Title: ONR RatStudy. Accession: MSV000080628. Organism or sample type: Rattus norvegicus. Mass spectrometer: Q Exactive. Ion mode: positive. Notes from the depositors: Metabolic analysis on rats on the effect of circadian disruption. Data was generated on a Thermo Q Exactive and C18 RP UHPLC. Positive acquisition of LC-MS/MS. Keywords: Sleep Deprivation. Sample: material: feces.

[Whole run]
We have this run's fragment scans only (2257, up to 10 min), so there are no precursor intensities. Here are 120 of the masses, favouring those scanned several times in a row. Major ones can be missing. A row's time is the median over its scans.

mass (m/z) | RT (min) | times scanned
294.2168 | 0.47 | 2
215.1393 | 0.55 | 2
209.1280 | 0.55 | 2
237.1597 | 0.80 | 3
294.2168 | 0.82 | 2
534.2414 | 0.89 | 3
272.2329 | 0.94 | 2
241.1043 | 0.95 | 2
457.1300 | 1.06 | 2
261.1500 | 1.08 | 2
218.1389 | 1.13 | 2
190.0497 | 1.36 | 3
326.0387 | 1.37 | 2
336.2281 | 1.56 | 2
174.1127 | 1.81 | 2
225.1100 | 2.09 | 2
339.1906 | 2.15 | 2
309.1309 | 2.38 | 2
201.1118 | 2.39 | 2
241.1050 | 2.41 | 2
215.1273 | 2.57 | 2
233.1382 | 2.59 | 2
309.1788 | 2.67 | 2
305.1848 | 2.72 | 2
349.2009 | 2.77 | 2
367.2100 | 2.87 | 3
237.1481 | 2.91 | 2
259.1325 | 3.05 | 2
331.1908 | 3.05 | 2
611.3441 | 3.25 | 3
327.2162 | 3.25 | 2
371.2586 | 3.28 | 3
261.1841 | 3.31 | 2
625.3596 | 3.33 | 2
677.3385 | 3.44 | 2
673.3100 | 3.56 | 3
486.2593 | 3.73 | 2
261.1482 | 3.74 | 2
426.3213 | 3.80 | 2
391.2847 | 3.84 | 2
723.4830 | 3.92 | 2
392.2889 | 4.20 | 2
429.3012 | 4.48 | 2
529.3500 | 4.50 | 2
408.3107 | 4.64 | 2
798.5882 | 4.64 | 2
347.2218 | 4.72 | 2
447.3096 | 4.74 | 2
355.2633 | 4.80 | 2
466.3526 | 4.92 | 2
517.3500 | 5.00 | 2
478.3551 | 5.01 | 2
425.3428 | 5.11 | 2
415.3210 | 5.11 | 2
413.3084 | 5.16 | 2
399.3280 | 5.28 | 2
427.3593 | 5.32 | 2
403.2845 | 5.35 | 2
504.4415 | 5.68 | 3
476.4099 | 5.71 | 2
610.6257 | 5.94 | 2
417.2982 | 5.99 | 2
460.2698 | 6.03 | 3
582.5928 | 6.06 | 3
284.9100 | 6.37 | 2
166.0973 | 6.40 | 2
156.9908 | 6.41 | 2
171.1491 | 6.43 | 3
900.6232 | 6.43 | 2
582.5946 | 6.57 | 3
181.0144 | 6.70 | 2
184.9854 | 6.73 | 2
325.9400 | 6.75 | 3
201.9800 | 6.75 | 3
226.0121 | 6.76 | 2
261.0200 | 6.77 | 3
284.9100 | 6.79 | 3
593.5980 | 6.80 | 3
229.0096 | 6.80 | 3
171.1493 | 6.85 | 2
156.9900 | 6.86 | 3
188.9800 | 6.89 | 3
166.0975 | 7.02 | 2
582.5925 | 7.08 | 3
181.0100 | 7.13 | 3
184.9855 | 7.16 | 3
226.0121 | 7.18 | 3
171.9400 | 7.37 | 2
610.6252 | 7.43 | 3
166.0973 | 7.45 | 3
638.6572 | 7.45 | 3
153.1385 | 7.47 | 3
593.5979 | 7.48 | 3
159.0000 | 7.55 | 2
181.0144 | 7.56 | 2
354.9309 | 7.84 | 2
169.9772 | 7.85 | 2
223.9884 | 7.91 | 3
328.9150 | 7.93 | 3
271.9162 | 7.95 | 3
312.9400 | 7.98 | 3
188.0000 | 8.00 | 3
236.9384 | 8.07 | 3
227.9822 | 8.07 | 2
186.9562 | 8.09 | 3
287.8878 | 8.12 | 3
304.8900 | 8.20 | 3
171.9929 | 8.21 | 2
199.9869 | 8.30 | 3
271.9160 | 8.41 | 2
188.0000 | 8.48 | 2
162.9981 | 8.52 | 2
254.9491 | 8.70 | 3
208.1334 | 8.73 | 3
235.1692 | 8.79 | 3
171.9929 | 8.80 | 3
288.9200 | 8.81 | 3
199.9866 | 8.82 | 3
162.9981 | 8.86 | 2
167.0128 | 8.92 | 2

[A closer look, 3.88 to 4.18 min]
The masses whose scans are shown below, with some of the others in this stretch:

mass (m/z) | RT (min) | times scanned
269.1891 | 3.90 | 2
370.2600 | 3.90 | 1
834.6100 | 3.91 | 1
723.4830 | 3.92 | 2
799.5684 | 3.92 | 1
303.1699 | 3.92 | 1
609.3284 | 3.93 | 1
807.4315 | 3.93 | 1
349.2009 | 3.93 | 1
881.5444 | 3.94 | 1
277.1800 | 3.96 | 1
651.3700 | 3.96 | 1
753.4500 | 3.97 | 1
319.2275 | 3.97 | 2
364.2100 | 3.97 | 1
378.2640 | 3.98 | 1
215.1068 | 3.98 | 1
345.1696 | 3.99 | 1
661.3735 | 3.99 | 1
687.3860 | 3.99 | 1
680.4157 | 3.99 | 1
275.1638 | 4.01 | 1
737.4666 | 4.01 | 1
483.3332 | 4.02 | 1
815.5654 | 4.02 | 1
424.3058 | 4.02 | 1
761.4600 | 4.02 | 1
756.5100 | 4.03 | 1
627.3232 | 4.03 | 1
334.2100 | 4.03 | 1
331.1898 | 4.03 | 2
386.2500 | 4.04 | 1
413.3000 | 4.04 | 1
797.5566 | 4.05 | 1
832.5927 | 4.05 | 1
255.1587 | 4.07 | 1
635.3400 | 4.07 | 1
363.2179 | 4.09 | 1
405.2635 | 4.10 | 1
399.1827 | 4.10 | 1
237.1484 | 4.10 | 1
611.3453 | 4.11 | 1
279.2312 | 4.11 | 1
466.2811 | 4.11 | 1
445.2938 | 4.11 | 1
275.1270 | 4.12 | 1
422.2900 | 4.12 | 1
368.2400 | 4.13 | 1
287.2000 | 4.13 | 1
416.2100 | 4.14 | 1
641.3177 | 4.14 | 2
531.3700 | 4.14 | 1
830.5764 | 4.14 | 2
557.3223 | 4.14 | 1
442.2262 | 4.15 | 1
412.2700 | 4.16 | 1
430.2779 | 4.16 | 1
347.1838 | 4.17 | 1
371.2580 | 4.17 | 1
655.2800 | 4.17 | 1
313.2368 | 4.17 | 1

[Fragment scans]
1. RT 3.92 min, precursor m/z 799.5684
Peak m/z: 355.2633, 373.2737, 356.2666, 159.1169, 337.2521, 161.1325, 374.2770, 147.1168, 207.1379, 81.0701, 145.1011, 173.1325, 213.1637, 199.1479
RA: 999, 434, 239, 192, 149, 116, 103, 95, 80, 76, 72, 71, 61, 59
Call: Best ion formula, uncertain: C48H79O9+. Another ion of the same compound would help confirm this.
Peaks: 373.2737 C24H37O3+ | 355.2633 C24H35O2+ | 337.2521 C24H33O+ | 213.1637 C16H21+ | 207.1379 C13H19O2+ | 199.1479 C15H19+ | 173.1325 C13H17+ | 161.1325 C12H17+ | 159.1169 C12H15+ | 147.1168 C11H15+ | 145.1011 C11H13+ | 81.0701 C6H9+

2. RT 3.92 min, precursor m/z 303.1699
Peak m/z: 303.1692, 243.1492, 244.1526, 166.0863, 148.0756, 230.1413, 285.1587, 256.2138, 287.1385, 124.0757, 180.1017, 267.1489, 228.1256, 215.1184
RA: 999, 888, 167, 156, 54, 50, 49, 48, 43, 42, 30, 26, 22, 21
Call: Ion formula C17H23N2O3+; adduct and structure open. Likely class: Tetrapyrroles and derivatives.
Peaks: 303.1692 precursor | 287.1385 C16H19N2O3+ | 285.1587 C17H21N2O2+ | 243.1492 C15H19N2O+ | 166.0863 C9H12NO2+ | 148.0756 C9H10NO+ | 124.0757 C7H10NO+

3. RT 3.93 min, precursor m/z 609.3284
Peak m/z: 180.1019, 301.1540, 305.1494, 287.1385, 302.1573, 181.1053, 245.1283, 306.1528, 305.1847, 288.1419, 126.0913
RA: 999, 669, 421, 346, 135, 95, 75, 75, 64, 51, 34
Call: Ion formula C33H45N4O7+; adduct and structure open. Likely class: Tetrapyrroles and derivatives.
Peaks: 305.1847 C17H25N2O3+ | 305.1494 C16H21N2O4+ | 301.1540 C17H21N2O3+ | 287.1385 C16H19N2O3+ | 245.1283 C14H17N2O2+ | 180.1019 C10H14NO2+

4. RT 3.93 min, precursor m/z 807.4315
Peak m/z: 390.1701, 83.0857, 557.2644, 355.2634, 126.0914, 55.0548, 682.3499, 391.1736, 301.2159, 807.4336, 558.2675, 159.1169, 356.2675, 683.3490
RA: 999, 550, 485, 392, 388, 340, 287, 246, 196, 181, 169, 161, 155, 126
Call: Low-mass fragments fit 159.1169 C12H15+, 83.0857 C6H11+, 55.0548 C4H7+.

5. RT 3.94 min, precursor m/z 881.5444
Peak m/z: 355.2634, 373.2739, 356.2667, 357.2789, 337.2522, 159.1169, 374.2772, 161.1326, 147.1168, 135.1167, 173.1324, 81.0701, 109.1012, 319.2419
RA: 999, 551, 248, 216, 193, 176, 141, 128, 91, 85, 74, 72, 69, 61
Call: Low-mass fragments fit 173.1324 C13H17+, 161.1326 C12H17+, 159.1169 C12H15+, 147.1168 C11H15+, 135.1167 C10H15+, 109.1012 C8H13+, 81.0701 C6H9+.

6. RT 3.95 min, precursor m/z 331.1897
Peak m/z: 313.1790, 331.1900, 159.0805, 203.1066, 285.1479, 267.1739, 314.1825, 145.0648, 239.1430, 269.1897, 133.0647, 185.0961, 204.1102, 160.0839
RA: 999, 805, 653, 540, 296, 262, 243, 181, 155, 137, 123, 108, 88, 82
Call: Ion formula C20H27O4+; adduct and structure open. Likely class: Prenol lipids.
Peaks: 331.1900 precursor | 313.1790 C20H25O3+ | 285.1479 C18H21O3+ | 269.1897 C19H25O+ | 267.1739 C19H23O+ | 239.1430 C17H19O+ | 203.1066 C13H15O2+ | 185.0961 C13H13O+ | 159.0805 C11H11O+ | 145.0648 C10H9O+ | 133.0647 C9H9O+

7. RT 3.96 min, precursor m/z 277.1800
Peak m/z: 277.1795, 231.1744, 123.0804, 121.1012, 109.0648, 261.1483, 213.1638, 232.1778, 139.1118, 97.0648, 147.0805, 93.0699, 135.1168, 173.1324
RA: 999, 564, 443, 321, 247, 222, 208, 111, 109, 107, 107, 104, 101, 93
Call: Ion formula C17H25O3+; adduct and structure open.
Peaks: 277.1795 precursor | 261.1483 C16H21O3+ | 231.1744 C16H23O+ | 213.1638 C16H21+ | 173.1324 C13H17+ | 147.0805 C10H11O+ | 139.1118 C9H15O+ | 135.1168 C10H15+ | 123.0804 C8H11O+ | 109.0648 C7H9O+ | 97.0648 C6H9O+ | 93.0699 C7H9+

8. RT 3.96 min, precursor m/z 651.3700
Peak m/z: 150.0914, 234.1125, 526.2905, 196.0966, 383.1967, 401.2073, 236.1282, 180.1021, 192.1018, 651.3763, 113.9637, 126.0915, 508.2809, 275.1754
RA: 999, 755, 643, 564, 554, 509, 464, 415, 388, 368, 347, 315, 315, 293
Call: Not annotated.

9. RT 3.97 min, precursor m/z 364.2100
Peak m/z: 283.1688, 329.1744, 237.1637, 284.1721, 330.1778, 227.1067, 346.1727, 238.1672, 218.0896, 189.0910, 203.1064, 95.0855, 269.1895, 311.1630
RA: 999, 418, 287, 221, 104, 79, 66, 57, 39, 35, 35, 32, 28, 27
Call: Likely formula C20H26O5 ([M+NH4]+, ion C20H30NO5+).
Peaks: 329.1744 C20H25O4+ | 283.1688 C19H23O2+ | 237.1637 C18H21+
Ranked candidates for C20H26O5 [M+NH4]+: CC(C(=O)O)c1ccc2c(c1)C(O)CC1C(C)(C(=O)O)CCCC21C (in silico) (0.08) | CC(CO)c1ccc2c(c1)C(=O)CC1C(C)(C(=O)O)CCC(O)C21C (0.05) | none of these (0.87)

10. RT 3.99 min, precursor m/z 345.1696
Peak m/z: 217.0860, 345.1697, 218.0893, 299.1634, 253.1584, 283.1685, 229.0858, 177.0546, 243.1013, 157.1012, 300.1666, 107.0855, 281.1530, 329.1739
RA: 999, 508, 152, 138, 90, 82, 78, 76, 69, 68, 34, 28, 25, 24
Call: Likely formula C20H24O5 ([M+H]+, ion C20H25O5+).
Peaks: 345.1697 precursor | 299.1634 C19H23O3+ | 283.1685 C19H23O2+ | 253.1584 C18H21O+ | 243.1013 C15H15O3+ | 229.0858 C14H13O3+ | 217.0860 C13H13O3+ | 177.0546 C10H9O3+ | 157.1012 C12H13+
Ranked candidates for C20H24O5 [M+H]+: CC(C(=O)O)c1ccc2c(c1)C(=O)CC1C(C)(C(=O)O)CCCC21C (in silico) (0.19) | CC1(C(=O)O)CCCC2(C)C3=C(CCC12)C(=O)C1=C(CC3)C(=O)OC1 (0.05) | none of these (0.76)

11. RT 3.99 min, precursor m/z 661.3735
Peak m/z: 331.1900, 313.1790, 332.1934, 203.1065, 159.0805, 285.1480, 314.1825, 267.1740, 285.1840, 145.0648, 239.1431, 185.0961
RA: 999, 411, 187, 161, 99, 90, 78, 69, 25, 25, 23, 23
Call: Ion formula C40H53O8+; adduct and structure open.
Peaks: 331.1900 C20H27O4+ | 313.1790 C20H25O3+ | 285.1480 C18H21O3+ | 267.1740 C19H23O+ | 203.1065 C13H15O2+ | 159.0805 C11H11O+

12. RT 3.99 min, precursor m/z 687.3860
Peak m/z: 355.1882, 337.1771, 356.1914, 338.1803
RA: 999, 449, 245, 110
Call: Ion formula C40H56NaO8+; adduct and structure open.
Peaks: 337.1771 C20H26NaO3+

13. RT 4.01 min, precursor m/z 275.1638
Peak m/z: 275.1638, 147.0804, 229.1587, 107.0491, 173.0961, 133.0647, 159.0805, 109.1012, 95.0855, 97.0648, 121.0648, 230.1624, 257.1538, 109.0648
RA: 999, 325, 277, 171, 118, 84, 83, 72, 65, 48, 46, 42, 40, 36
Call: Likely formula C17H22O3 ([M+H]+, ion C17H23O3+). Likely class: Prenol lipids.
Peaks: 275.1638 precursor | 257.1538 C17H21O2+ | 229.1587 C16H21O+ | 173.0961 C12H13O+ | 159.0805 C11H11O+ | 147.0804 C10H11O+ | 133.0647 C9H9O+ | 121.0648 C8H9O+ | 109.1012 C8H13+ | 109.0648 C7H9O+ | 107.0491 C7H7O+ | 97.0648 C6H9O+ | 95.0855 C7H11+
Ranked candidates for C17H22O3 [M+H]+: Podocarpic acid, CC1(C(=O)O)CCCC2(C)c3cc(O)ccc3CCC12 (0.29) | CC1(C(=O)O)CCCC2(C)C3C=CC(=O)C=C3CCC12 (in silico) (0.03) | none of these (0.68)

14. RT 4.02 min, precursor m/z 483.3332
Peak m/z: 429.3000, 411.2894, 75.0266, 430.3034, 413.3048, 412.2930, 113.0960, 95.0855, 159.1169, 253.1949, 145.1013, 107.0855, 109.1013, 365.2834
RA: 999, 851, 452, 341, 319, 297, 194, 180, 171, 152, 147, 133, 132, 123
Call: Likely formula C27H46O7 ([M+H]+, ion C27H47O7+). Likely class: Steroids and steroid derivatives.
Peaks: 429.3000 C27H41O4+ | 411.2894 C27H39O3+ | 365.2834 C26H37O+ | 253.1949 C19H25+ | 159.1169 C12H15+ | 145.1013 C11H13+ | 113.0960 C7H13O+ | 109.1013 C8H13+ | 107.0855 C8H11+ | 95.0855 C7H11+

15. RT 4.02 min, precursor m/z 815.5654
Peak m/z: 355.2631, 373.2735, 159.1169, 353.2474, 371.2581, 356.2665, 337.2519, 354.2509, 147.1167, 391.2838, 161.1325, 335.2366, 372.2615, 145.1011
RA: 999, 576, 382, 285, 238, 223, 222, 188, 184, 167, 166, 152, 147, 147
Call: Low-mass fragments fit 161.1325 C12H17+, 159.1169 C12H15+, 147.1167 C11H15+, 145.1011 C11H13+.

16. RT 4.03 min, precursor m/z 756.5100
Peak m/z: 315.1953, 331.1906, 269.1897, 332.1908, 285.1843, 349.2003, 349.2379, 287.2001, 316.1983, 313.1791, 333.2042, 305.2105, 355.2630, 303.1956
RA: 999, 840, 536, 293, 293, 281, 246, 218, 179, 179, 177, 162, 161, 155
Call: No annotation.

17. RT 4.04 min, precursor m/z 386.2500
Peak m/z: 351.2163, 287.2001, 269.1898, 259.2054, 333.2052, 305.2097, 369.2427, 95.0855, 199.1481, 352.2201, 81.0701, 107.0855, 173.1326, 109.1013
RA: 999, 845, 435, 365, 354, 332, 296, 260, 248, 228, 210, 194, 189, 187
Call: Best ion formula, uncertain: C18H37NNaO6+. Another ion of the same compound would help confirm this.
Peaks: 199.1481 C15H19+ | 173.1326 C13H17+ | 109.1013 C8H13+ | 107.0855 C8H11+ | 95.0855 C7H11+ | 81.0701 C6H9+

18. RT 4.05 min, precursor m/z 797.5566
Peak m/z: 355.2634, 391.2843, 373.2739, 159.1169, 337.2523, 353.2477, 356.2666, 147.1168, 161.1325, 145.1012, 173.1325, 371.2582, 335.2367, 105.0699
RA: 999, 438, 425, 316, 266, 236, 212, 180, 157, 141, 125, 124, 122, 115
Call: Low-mass fragments fit 173.1325 C13H17+, 161.1325 C12H17+, 159.1169 C12H15+, 147.1168 C11H15+, 145.1012 C11H13+, 105.0699 C8H9+.

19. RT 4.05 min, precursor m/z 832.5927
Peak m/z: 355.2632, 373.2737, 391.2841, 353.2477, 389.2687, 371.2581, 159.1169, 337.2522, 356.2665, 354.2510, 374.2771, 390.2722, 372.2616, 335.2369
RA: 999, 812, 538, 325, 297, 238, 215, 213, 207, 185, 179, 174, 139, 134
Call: Low-mass fragments fit 159.1169 C12H15+.

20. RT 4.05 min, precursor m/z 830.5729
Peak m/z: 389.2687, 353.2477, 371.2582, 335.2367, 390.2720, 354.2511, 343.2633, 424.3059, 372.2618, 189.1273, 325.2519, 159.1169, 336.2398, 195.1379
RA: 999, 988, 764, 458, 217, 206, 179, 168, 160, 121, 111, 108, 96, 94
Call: Tentatively CC(CCC(=O)O)C1CCC2C3C(=O)C(O)C4CC(O)CCC4(C)C3CCC12C or a related isomer (C24H38O5, [2M+NH4]+). Likely class: Steroids and steroid derivatives. Another ion of the same compound would help confirm this.
Peaks: 424.3059 C24H42NO5+ | 389.2687 C24H37O4+ | 371.2582 C24H35O3+ | 353.2477 C24H33O2+ | 343.2633 C23H35O2+ | 335.2367 C24H31O+ | 325.2519 C23H33O+ | 195.1379 C12H19O2+ | 189.1273 C13H17O+ | 159.1169 C12H15+

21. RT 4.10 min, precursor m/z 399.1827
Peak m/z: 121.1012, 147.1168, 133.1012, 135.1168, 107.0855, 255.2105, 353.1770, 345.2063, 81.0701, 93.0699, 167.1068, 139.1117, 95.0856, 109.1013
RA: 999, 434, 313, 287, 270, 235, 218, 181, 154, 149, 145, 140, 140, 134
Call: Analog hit: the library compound | C=C1CCC2C(C)(C(=O)O)CCCC2(C)C1CCC(=CCO)CO | [M+H-H2O]+ | delta +79.9568 | +O3S. Ion formula C20H31O6S+. Treat the relationship as a lead only.
Peaks: 353.1770 C19H29O4S+ | 255.2105 C19H27+ | 147.1168 C11H15+ | 135.1168 C10H15+ | 133.1012 C10H13+ | 109.1013 C8H13+ | 107.0855 C8H11+ | 95.0856 C7H11+ | 93.0699 C7H9+ | 81.0701 C6H9+

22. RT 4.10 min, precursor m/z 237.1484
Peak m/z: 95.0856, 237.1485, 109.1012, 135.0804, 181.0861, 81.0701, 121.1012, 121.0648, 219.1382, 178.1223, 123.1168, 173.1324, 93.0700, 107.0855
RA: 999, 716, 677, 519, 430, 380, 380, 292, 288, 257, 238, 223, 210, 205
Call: Ion formula C14H21O3+; adduct and structure open.
Peaks: 237.1485 precursor | 219.1382 C14H19O2+ | 181.0861 C10H13O3+ | 173.1324 C13H17+ | 135.0804 C9H11O+ | 123.1168 C9H15+ | 121.0648 C8H9O+ | 109.1012 C8H13+ | 107.0855 C8H11+ | 95.0856 C7H11+ | 93.0700 C7H9+ | 81.0701 C6H9+

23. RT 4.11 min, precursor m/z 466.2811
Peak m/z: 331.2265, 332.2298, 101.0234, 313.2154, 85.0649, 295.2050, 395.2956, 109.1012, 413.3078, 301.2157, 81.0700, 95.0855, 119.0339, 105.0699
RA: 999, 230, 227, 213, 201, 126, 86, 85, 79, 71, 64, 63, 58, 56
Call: Likely formula C25H36O7 ([M+NH4]+, ion C25H40NO7+). Likely class: Steroids and steroid derivatives.
Peaks: 331.2265 C21H31O3+ | 313.2154 C21H29O2+ | 301.2157 C20H29O2+ | 119.0339 C4H7O4+ | 109.1012 C8H13+ | 105.0699 C8H9+ | 101.0234 C4H5O3+ | 95.0855 C7H11+ | 85.0649 C5H9O+ | 81.0700 C6H9+

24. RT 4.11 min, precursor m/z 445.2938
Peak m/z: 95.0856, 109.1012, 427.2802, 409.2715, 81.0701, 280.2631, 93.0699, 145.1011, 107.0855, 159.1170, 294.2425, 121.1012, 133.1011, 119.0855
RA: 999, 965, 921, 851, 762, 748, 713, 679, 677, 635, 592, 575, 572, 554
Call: Best ion formula, uncertain: C27H41O5+. A better scan would help confirm this.
Peaks: 409.2715 C27H37O3+ | 159.1170 C12H15+ | 145.1011 C11H13+ | 133.1011 C10H13+ | 119.0855 C9H11+ | 109.1012 C8H13+ | 107.0855 C8H11+ | 95.0856 C7H11+ | 93.0699 C7H9+ | 81.0701 C6H9+

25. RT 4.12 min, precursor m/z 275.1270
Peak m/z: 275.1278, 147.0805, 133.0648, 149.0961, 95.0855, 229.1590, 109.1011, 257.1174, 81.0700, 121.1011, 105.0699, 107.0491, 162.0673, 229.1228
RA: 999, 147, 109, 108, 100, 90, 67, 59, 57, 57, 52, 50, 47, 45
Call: Ion formula C16H19O4+; adduct and structure open.
Peaks: 275.1278 precursor | 257.1174 C16H17O3+ | 229.1228 C15H17O2+ | 162.0673 C10H10O2+• | 149.0961 C10H13O+ | 147.0805 C10H11O+ | 133.0648 C9H9O+ | 109.1011 C8H13+ | 107.0491 C7H7O+ | 105.0699 C8H9+ | 95.0855 C7H11+ | 81.0700 C6H9+

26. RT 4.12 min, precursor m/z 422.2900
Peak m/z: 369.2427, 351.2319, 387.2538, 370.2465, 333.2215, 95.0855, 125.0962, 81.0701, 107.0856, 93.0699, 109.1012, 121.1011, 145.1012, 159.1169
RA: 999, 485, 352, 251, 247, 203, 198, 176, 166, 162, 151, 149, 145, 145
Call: Tentatively 3a-7,12-diketo-cholanic-acid, CC(CCC(=O)O)C1CCC2C3C(=O)CC4CC(O)CCC4(C)C3CC(=O)C12C or a related isomer (C24H36O5, [M+NH4]+). Likely class: Steroids and steroid derivatives.
Peaks: 387.2538 C24H35O4+ | 369.2427 C24H33O3+ | 351.2319 C24H31O2+ | 333.2215 C24H29O+ | 159.1169 C12H15+ | 145.1012 C11H13+ | 125.0962 C8H13O+ | 109.1012 C8H13+ | 107.0856 C8H11+ | 95.0855 C7H11+ | 93.0699 C7H9+ | 81.0701 C6H9+
Ranked candidates for C24H36O5 [M+NH4]+: 3a-7,12-diketo-cholanic-acid, CC(CCC(=O)O)C1CCC2C3C(=O)CC4CC(O)CCC4(C)C3CC(=O)C12C (0.33) | 3alpha-Hydroxy-1,7-dioxo-5beta-cholan-24-oic Acid, CC(CCC(=O)O)C1CCC2C3C(=O)CC4CC(O)CC(=O)C4(C)C3CCC12C (0.05) | CC(CCC(=O)O)C1CCC2C3CC(=O)C4CC(=O)CCC4(C)C3CC(O)C12C (0.03) | none of these (0.59)

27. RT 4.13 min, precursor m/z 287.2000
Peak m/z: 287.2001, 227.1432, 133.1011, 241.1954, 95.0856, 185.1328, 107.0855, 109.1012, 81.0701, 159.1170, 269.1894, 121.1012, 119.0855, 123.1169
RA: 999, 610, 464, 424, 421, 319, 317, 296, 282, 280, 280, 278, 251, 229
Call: Ion formula C19H27O2+; adduct and structure open. Possibly formed in the source.
Peaks: 287.2001 precursor | 269.1894 C19H25O+ | 241.1954 C18H25+ | 227.1432 C16H19O+ | 185.1328 C14H17+ | 159.1170 C12H15+ | 133.1011 C10H13+ | 123.1169 C9H15+ | 119.0855 C9H11+ | 109.1012 C8H13+ | 107.0855 C8H11+ | 95.0856 C7H11+ | 81.0701 C6H9+

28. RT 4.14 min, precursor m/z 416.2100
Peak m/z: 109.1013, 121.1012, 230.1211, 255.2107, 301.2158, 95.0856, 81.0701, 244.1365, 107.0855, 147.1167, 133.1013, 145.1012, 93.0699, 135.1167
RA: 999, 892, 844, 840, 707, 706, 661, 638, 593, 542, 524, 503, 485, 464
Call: Best ion formula, uncertain: C20H34NO6S+.
Peaks: 255.2107 C19H27+ | 244.1365 C12H22NO2S+ | 230.1211 C11H20NO2S+ | 147.1167 C11H15+ | 145.1012 C11H13+ | 135.1167 C10H15+ | 133.1013 C10H13+ | 109.1013 C8H13+ | 107.0855 C8H11+ | 95.0856 C7H11+ | 93.0699 C7H9+ | 81.0701 C6H9+

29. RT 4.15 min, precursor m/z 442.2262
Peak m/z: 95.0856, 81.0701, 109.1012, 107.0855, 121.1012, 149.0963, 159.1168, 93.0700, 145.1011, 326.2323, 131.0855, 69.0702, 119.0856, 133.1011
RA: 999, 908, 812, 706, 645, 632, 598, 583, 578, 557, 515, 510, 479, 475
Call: Tentative formulas, best first: C22H36NO6S+ 0.53. Assuming C22H36NO6S+: assigned product ions: 326.2323 C18H32NO4+, 159.1168 C12H15+, 149.0963 C10H13O+, 145.1011 C11H13+, 133.1011 C10H13+, 131.0855 C10H11+, 119.0856 C9H11+, 109.1012 C8H13+, 107.0855 C8H11+, 95.0856 C7H11+, 93.0700 C7H9+, 81.0701 C6H9+, 69.0702 C5H9+.

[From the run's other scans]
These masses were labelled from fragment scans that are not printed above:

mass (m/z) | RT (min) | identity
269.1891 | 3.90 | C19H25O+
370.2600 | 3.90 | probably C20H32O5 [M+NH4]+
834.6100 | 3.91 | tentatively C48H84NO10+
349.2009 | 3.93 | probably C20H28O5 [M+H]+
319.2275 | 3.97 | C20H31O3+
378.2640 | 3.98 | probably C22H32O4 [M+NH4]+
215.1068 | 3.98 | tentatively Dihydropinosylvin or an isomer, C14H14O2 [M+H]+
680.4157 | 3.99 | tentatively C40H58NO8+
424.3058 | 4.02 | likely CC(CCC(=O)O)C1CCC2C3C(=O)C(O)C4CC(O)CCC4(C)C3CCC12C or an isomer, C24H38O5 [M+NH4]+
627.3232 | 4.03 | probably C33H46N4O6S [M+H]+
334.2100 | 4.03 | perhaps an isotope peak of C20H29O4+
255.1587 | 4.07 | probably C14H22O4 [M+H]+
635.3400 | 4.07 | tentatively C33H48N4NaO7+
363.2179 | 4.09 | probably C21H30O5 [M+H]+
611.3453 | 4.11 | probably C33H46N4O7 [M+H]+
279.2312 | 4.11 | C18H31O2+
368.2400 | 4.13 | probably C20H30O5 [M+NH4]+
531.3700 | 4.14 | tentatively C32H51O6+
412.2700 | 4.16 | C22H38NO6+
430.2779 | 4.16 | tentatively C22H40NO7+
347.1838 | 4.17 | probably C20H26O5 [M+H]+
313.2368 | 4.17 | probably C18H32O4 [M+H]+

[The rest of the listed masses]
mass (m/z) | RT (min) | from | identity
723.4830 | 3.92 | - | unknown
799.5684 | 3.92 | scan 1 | tentatively C48H79O9+
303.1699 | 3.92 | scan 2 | C17H23N2O3+
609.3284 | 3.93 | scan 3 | C33H45N4O7+
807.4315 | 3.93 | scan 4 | unknown
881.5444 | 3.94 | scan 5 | unknown
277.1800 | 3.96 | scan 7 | C17H25O3+
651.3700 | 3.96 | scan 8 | unknown
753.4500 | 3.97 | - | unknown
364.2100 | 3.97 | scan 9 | probably C20H26O5 [M+NH4]+
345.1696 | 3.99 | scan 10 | probably C20H24O5 [M+H]+
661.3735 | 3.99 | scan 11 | C40H53O8+
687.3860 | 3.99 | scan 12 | C40H56NaO8+
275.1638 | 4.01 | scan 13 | probably C17H22O3 [M+H]+
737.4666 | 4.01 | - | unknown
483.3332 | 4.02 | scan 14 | probably C27H46O7 [M+H]+
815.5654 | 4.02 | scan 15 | unknown
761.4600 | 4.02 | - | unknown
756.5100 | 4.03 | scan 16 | unknown
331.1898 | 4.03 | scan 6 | C20H27O4+
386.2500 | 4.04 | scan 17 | tentatively C18H37NNaO6+
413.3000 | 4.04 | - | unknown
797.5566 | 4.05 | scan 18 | unknown
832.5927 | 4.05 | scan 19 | unknown
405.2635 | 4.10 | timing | probably [M+H]+ of the molecule that gives 422.2900 (tentatively 3a-7,12-diketo-cholanic-acid or an isomer)
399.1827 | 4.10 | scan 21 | C20H31O6S+
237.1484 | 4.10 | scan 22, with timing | probably [M+H-H2O]+ of the molecule that gives 255.1587 (C14H22O4)
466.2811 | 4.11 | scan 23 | probably C25H36O7 [M+NH4]+
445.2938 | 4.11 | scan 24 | tentatively C27H41O5+
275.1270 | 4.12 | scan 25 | C16H19O4+
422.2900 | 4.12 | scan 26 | tentatively 3a-7,12-diketo-cholanic-acid or an isomer, C24H36O5 [M+NH4]+
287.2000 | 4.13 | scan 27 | C19H27O2+
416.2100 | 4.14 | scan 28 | tentatively C20H34NO6S+
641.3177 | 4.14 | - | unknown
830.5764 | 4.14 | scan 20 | tentatively CC(CCC(=O)O)C1CCC2C3C(=O)C(O)C4CC(O)CCC4(C)C3CCC12C or an isomer, C24H38O5 [2M+NH4]+
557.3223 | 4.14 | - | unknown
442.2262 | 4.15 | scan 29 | unknown
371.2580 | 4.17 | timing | probably [M+H-2H2O]+ of the molecule that gives 830.5764 (C24H38O5)
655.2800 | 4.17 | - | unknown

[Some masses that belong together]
- At 4.07 min, 2 masses probably come from one molecule, C14H22O4: 255.1587 [M+H]+ and 237.1484 [M+H-H2O]+.
- At 4.12 min, 2 masses probably come from one molecule, tentatively 3a-7,12-diketo-cholanic-acid or an isomer (C24H36O5): 422.2900 [M+NH4]+ and 405.2635 [M+H]+.
- At 4.14 min, 2 masses probably come from one molecule, tentatively CC(CCC(=O)O)C1CCC2C3C(=O)C(O)C4CC(O)CCC4(C)C3CCC12C or an isomer (C24H38O5): 830.5764 [2M+NH4]+ and 371.2580 [M+H-2H2O]+.